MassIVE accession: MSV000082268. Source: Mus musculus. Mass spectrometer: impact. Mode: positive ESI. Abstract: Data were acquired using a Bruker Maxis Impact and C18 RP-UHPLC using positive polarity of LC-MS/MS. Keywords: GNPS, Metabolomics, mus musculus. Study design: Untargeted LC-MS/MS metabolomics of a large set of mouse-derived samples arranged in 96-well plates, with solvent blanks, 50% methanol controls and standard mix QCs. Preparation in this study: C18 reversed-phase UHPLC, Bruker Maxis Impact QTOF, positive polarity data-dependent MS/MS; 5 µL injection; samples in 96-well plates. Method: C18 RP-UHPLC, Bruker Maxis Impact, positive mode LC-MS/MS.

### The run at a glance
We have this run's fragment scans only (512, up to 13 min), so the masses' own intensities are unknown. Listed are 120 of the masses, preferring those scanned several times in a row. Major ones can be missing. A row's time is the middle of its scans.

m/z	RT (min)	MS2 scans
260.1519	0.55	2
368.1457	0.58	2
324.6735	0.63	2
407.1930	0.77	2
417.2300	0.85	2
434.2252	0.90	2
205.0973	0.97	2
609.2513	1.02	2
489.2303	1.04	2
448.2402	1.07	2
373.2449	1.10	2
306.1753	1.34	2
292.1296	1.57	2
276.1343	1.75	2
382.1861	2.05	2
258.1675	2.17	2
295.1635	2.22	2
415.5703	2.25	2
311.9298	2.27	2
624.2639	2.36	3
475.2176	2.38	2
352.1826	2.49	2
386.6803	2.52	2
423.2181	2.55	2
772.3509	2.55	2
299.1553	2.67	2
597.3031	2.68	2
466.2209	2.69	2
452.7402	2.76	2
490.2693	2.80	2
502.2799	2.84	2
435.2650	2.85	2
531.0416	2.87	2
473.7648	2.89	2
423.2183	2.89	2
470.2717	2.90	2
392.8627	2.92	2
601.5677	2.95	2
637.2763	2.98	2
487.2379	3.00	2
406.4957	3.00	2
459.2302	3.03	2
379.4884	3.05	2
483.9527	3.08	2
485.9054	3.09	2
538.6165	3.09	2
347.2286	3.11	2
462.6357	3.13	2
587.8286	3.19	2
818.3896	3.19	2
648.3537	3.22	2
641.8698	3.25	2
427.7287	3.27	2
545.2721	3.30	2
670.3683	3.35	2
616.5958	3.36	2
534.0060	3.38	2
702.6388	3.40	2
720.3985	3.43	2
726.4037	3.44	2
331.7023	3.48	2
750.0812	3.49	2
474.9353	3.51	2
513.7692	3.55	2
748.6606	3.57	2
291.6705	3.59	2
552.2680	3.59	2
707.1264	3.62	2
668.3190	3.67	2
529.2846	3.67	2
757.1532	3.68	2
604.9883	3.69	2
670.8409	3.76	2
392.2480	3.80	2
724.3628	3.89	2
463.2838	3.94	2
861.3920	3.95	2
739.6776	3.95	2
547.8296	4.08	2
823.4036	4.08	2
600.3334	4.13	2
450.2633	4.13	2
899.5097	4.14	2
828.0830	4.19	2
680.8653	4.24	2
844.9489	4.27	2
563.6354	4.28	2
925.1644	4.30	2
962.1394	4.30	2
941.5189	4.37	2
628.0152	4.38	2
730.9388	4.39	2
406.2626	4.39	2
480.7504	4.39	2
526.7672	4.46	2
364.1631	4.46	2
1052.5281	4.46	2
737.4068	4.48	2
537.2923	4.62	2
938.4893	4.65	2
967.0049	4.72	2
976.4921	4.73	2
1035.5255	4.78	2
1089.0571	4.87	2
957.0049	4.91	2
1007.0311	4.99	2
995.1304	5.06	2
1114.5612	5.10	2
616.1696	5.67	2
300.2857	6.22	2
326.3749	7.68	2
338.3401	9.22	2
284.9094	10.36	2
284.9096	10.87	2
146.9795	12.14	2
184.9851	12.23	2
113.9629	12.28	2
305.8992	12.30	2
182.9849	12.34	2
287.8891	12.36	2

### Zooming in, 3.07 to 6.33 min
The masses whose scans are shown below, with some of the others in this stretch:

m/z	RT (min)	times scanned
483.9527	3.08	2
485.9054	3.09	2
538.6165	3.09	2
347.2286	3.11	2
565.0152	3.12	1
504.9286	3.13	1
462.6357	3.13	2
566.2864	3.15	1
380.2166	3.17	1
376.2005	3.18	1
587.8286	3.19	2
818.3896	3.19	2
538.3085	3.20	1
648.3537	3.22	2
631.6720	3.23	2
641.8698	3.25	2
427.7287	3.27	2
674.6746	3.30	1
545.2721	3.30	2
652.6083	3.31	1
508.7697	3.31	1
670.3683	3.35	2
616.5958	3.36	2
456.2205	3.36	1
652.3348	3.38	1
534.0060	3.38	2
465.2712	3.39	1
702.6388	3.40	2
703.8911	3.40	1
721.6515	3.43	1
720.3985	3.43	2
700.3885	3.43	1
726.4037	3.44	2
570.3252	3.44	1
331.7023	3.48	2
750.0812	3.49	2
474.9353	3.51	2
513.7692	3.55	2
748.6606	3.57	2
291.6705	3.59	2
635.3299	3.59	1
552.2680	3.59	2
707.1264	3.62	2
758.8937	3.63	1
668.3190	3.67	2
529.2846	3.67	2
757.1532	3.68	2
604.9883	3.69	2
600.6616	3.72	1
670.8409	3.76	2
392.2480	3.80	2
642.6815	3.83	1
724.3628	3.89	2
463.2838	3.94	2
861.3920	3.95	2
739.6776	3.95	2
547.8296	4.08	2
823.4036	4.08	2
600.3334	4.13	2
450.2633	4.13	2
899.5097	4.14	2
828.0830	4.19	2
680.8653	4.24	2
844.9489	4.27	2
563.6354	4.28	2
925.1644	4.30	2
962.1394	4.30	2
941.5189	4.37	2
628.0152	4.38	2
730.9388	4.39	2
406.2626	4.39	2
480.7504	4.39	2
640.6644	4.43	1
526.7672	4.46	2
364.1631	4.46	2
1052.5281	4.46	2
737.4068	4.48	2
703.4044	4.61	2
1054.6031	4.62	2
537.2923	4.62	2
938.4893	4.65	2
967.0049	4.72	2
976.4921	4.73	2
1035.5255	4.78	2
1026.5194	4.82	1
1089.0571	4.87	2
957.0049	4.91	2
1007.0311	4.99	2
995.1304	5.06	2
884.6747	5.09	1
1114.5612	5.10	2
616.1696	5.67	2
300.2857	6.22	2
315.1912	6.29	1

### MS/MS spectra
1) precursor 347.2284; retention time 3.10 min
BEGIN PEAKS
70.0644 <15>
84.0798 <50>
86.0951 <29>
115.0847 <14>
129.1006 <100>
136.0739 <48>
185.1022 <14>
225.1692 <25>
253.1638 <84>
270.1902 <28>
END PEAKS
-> Small ions: 115.0847 C5H11N2O+, 86.0951 C5H12N+, 84.0798 C5H10N+, 70.0644 C4H8N+. No formula scored well. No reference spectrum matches.

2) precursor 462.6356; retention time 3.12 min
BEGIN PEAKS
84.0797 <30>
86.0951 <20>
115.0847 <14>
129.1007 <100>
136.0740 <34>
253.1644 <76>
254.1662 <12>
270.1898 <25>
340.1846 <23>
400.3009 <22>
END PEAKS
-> Small ions: 86.0951 C5H12N+, 84.0797 C5H10N+. No formula scored well. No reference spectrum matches.

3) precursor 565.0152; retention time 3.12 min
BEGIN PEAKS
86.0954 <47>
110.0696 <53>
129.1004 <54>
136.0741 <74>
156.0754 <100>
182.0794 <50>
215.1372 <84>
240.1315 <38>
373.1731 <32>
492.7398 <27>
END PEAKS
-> Small ions: 86.0954 C5H12N+. No formula scored well. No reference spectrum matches.

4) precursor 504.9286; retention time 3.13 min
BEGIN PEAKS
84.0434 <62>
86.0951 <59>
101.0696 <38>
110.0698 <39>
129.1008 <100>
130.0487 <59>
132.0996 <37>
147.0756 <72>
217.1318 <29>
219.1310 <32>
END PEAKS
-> Small ions: 130.0487 C5H8NO3+, 101.0696 C4H9N2O+, 86.0951 C5H12N+. No formula scored well. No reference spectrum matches.

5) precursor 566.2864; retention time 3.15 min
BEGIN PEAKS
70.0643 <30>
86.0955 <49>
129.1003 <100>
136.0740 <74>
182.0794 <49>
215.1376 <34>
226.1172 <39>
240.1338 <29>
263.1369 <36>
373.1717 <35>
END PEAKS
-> Small ions: 86.0955 C5H12N+, 70.0643 C4H8N+. No formula scored well. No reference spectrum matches.

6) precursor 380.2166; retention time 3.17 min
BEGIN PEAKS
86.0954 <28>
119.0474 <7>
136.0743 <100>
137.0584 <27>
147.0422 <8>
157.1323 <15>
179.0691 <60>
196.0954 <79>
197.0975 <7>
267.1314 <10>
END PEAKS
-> Likely formula C19H29N3O5 ([M+H]+, ion C19H30N3O5+). This scan alone may not settle the call. (p = 0.73).
Possible structures for C19H29N3O5 [M+H]+ (probability):
- Thr-Leu-Phe, CC(C)CC(NC(=O)C(N)C(C)O)C(=O)NC(Cc1ccccc1)C(=O)O 0.07
- Thr-Phe-Leu, CC(C)CC(NC(=O)C(Cc1ccccc1)NC(=O)C(N)C(C)O)C(=O)O 0.04
- Thr-Phe-Ile, CCC(C)C(NC(=O)C(Cc1ccccc1)NC(=O)C(N)C(C)O)C(=O)O 0.03
- Thr-Ile-Phe, CCC(C)C(NC(=O)C(N)C(C)O)C(=O)NC(Cc1ccccc1)C(=O)O 0.03
- not listed 0.83
Fragment ions:
- 86.0954 = C5H12N+
- 137.0584 = C8H9O2+
- 157.1323 = C8H17N2O+
- 179.0691 = C10H11O3+
- 196.0954 = C10H14NO3+
- 267.1314 = C13H19N2O4+

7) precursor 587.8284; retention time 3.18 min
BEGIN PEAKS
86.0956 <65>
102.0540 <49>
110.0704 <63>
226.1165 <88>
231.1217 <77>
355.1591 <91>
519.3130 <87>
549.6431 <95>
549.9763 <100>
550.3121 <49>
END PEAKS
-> Small ions: 102.0540 C4H8NO2+, 86.0956 C5H12N+. No formula scored well. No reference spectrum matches.

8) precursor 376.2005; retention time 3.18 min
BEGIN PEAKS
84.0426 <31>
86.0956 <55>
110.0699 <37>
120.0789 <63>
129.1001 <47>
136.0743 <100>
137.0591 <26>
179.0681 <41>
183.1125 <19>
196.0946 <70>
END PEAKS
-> Small ions: 86.0956 C5H12N+. No formula scored well. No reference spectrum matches.

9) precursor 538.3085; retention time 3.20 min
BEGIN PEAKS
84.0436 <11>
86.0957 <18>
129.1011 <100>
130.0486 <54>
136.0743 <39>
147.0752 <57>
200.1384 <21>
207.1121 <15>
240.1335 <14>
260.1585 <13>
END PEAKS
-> Small ions: 147.0752 C5H11N2O3+, 86.0957 C5H12N+, 84.0436 C4H6NO+. No formula scored well. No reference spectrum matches.

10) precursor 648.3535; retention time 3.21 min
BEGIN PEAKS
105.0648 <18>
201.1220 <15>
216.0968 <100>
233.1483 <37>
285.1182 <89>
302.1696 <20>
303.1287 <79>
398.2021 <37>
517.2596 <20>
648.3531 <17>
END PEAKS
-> Likely formula C27H49N7O11 ([M+H]+, ion C27H50N7O11+). (p = 0.88).
Fragment ions:
- 105.0648 = C3H9N2O2+
- 201.1220 = C9H17N2O3+
- 648.3531 = precursor

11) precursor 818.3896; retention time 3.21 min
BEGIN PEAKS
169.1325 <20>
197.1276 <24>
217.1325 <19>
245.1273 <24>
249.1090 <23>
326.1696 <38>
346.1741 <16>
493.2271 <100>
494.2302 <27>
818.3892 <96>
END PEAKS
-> Likely formula C38H55N7O13 ([M+H]+, ion C38H56N7O13+). (p = 0.87).
Possible structures for C38H55N7O13 [M+H]+ (probability):
- CC(C)C(NC(=O)C1CCCN1)C(=O)NC(CCC(=O)O)C(=O)N1CCCC1C(=O)NC(Cc1ccccc1)C(=O)NC(C(=O)NC(CCC(=O)O)C(=O)O)C(C)O (in silico) 0.19
- not listed 0.81
Fragment ions:
- 169.1325 = C9H17N2O+
- 197.1276 = C10H17N2O2+
- 217.1325 = C13H17N2O+
- 245.1273 = C14H17N2O2+
- 818.3892 = precursor

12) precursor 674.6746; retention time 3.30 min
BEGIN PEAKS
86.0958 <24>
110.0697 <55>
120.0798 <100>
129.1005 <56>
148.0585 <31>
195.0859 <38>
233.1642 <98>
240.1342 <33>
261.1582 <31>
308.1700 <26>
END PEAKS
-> Small ions: 86.0958 C5H12N+. No formula scored well. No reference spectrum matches.

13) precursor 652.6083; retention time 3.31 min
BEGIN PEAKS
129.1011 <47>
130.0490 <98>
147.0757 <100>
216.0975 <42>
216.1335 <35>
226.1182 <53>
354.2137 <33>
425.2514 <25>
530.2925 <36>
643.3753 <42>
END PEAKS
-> Small ions: 130.0490 C5H8NO3+. No formula scored well. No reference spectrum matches.

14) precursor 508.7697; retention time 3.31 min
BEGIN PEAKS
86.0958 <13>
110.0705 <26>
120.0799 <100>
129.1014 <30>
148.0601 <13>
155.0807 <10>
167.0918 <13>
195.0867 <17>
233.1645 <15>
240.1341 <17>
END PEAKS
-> Small ions: 86.0958 C5H12N+. No formula scored well. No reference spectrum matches.

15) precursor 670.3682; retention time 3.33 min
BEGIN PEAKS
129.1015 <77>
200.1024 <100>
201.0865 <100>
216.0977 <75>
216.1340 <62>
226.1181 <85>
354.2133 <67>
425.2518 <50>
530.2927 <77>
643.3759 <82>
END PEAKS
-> No formula scored well. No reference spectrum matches.

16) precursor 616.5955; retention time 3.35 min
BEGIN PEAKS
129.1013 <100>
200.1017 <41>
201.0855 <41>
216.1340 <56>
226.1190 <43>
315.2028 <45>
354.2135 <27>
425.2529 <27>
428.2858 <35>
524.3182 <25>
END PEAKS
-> No formula scored well. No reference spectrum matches.

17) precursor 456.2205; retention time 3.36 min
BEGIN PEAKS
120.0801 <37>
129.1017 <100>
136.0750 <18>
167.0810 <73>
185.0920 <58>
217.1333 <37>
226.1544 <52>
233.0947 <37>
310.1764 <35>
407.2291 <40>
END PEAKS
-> No formula scored well. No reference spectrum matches.

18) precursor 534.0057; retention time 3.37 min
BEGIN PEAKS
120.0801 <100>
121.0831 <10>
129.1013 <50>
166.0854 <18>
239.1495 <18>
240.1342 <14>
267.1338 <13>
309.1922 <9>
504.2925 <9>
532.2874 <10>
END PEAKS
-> No formula scored well. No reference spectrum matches.

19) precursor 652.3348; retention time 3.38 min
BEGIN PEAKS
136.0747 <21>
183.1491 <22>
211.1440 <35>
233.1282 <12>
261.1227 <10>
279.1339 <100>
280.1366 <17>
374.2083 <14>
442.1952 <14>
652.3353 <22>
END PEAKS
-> [M+H]+ of C34H45N5O8; a weak lead is CC(C)CC(N)C(=O)N1CCCC1C(=O)NC(Cc1ccc(O)cc1)C(=O)N1CCCC1C(=O)NC(Cc1ccc(O)cc1)C(=O)O or something close to it. (p = 0.51).
Possible structures for C34H45N5O8 [M+H]+ (probability):
- CC(C)CC(N)C(=O)N1CCCC1C(=O)NC(Cc1ccc(O)cc1)C(=O)N1CCCC1C(=O)NC(Cc1ccc(O)cc1)C(=O)O 0.24
- CCC(C)C(N)C(=O)N1CCCC1C(=O)NC(Cc1ccc(O)cc1)C(=O)N1CCCC1C(=O)NC(Cc1ccc(O)cc1)C(=O)O (in silico) 0.04
- not listed 0.72
Fragment ions:
- 183.1491 = C10H19N2O+
- 211.1440 = C11H19N2O2+
- 233.1282 = C13H17N2O2+
- 261.1227 = C14H17N2O3+
- 279.1339 = C14H19N2O4+
- 442.1952 = C23H28N3O6+
- 652.3353 = precursor

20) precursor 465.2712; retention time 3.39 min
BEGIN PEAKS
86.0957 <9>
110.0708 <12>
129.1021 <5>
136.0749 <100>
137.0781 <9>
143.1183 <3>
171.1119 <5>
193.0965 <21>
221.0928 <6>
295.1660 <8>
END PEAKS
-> Tentative composition C23H37N4O6+. This scan alone may not settle the call. (p = 0.74).
Fragment ions:
- 86.0957 = C5H12N+
- 110.0708 = C5H8N3+
- 171.1119 = C8H15N2O2+
- 193.0965 = C10H13N2O2+

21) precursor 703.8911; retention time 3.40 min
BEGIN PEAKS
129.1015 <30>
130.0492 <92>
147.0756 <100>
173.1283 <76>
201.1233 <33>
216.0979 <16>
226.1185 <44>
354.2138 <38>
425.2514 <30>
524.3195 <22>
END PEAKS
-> Small ions: 130.0492 C5H8NO3+. No formula scored well. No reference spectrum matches.

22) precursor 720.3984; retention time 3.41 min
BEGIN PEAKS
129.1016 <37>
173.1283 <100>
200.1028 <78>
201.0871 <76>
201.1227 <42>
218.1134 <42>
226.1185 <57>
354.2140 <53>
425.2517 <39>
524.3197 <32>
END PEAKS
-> No formula scored well. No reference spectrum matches.

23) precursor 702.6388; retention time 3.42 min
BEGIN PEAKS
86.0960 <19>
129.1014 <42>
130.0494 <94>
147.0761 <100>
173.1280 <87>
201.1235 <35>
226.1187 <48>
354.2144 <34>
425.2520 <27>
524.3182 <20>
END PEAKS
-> Small ions: 130.0494 C5H8NO3+, 86.0960 C5H12N+. No formula scored well. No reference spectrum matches.

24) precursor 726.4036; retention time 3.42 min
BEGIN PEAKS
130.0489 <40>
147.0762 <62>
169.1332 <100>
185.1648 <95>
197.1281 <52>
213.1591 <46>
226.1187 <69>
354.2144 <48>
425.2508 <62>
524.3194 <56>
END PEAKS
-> Small ions: 130.0489 C5H8NO3+. No formula scored well. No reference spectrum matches.

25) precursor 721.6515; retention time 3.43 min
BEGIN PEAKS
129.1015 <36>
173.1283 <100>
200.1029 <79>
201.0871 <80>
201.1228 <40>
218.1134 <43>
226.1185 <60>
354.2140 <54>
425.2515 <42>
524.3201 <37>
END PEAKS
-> No formula scored well. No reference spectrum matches.

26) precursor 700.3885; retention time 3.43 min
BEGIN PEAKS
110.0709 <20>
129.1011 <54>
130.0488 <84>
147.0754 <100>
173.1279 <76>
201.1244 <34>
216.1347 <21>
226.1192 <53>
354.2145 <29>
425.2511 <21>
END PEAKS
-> Small ions: 130.0488 C5H8NO3+. No formula scored well. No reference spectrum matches.

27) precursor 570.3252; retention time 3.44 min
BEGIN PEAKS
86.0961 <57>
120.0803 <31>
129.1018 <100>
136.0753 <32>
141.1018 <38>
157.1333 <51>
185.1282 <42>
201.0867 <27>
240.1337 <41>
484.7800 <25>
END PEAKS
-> Tentative composition C29H48NO10+. The call may need more than this one scan.

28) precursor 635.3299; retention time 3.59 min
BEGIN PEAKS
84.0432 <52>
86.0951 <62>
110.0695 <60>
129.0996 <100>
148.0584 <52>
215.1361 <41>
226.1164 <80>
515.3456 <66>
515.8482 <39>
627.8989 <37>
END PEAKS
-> Small ions: 86.0951 C5H12N+. No formula scored well. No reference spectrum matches.

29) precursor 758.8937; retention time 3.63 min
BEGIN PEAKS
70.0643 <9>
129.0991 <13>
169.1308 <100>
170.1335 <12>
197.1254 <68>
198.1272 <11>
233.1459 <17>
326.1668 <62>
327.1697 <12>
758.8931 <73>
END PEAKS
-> Small ions: 70.0643 C4H8N+. No formula scored well. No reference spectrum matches.

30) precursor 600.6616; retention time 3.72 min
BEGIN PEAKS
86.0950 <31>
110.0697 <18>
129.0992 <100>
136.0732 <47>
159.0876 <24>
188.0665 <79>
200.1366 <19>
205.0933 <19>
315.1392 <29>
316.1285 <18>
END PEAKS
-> Small ions: 86.0950 C5H12N+. No formula scored well. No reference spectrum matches.

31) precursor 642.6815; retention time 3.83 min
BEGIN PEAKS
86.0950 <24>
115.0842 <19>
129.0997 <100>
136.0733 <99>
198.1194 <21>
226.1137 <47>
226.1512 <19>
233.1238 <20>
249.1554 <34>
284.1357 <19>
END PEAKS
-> Small ions: 86.0950 C5H12N+. No formula scored well. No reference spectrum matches.

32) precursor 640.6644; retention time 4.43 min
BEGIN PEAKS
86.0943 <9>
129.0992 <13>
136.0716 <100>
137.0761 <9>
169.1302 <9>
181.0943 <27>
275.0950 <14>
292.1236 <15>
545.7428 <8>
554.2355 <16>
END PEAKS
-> No formula scored well. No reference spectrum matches.

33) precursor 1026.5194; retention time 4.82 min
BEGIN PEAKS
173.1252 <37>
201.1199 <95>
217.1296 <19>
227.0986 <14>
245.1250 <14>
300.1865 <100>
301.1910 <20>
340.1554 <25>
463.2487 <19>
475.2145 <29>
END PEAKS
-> No formula scored well. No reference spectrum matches.

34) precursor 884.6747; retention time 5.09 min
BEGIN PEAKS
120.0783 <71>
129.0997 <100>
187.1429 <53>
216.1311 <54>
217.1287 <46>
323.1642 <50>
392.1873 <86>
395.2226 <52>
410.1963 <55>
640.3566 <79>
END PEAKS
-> No formula scored well. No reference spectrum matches.

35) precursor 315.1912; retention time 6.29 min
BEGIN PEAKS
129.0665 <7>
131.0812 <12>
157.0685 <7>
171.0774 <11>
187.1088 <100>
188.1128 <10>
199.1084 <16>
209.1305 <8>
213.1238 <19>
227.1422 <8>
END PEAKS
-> Tentative composition C18H28NaO3+. Another ion of the same compound would help confirm this. (p = 0.65).
Fragment ions:
- 171.0774 = C10H12NaO+
- 187.1088 = C11H16NaO+
- 199.1084 = C12H16NaO+
- 213.1238 = C13H18NaO+
- 227.1422 = C16H19O+

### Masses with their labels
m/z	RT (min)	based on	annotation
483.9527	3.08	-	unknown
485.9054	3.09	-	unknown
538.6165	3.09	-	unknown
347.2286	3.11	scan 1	unknown
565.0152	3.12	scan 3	unknown
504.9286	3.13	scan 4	unknown
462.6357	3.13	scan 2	unknown
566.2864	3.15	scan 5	unknown
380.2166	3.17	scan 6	probably C19H29N3O5 [M+H]+
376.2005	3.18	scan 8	unknown
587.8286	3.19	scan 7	unknown
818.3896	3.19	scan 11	probably C38H55N7O13 [M+H]+
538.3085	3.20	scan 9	unknown
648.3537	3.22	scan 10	probably C27H49N7O11 [M+H]+
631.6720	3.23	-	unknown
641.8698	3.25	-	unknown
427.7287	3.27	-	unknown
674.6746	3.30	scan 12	unknown
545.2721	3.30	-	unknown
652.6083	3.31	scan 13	unknown
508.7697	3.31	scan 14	unknown
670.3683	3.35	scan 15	unknown
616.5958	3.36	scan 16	unknown
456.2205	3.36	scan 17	unknown
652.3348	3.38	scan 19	tentatively CC(C)CC(N)C(=O)N1CCCC1C(=O)NC(Cc1ccc(O)cc1)C(=O)N1CCCC1C(=O)NC(Cc1ccc(O)cc1)C(=O)O or an isomer, C34H45N5O8 [M+H]+
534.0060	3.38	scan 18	unknown
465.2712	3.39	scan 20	tentatively C23H37N4O6+
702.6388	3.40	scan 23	unknown
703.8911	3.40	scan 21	unknown
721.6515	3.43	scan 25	unknown
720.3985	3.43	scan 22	unknown
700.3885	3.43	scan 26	unknown
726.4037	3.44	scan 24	unknown
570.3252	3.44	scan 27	tentatively C29H48NO10+
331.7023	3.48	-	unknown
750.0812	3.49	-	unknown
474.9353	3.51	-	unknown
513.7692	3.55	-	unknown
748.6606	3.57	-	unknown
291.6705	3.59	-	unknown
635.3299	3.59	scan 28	unknown
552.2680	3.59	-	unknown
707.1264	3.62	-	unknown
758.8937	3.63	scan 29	unknown
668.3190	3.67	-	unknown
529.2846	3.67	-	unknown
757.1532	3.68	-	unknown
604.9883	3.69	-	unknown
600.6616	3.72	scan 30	unknown
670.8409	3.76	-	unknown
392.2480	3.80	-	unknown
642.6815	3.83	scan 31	unknown
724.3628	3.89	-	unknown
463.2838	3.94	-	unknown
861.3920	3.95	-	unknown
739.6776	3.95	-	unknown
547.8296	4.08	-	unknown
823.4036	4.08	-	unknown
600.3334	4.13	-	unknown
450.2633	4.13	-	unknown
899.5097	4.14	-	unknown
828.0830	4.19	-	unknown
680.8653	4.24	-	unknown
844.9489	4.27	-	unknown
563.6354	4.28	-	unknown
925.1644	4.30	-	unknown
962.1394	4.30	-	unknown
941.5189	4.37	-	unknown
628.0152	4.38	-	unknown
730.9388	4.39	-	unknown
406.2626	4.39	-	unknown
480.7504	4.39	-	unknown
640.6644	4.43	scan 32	unknown
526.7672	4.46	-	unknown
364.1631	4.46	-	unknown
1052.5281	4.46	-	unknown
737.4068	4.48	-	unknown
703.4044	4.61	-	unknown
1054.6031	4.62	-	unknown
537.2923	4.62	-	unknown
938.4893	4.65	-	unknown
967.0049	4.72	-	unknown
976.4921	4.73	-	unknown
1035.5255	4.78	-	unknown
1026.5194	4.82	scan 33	unknown
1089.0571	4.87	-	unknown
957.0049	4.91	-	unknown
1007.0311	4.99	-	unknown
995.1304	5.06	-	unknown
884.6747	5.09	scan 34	unknown
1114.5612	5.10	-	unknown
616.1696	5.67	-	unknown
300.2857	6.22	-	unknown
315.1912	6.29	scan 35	tentatively C18H28NaO3+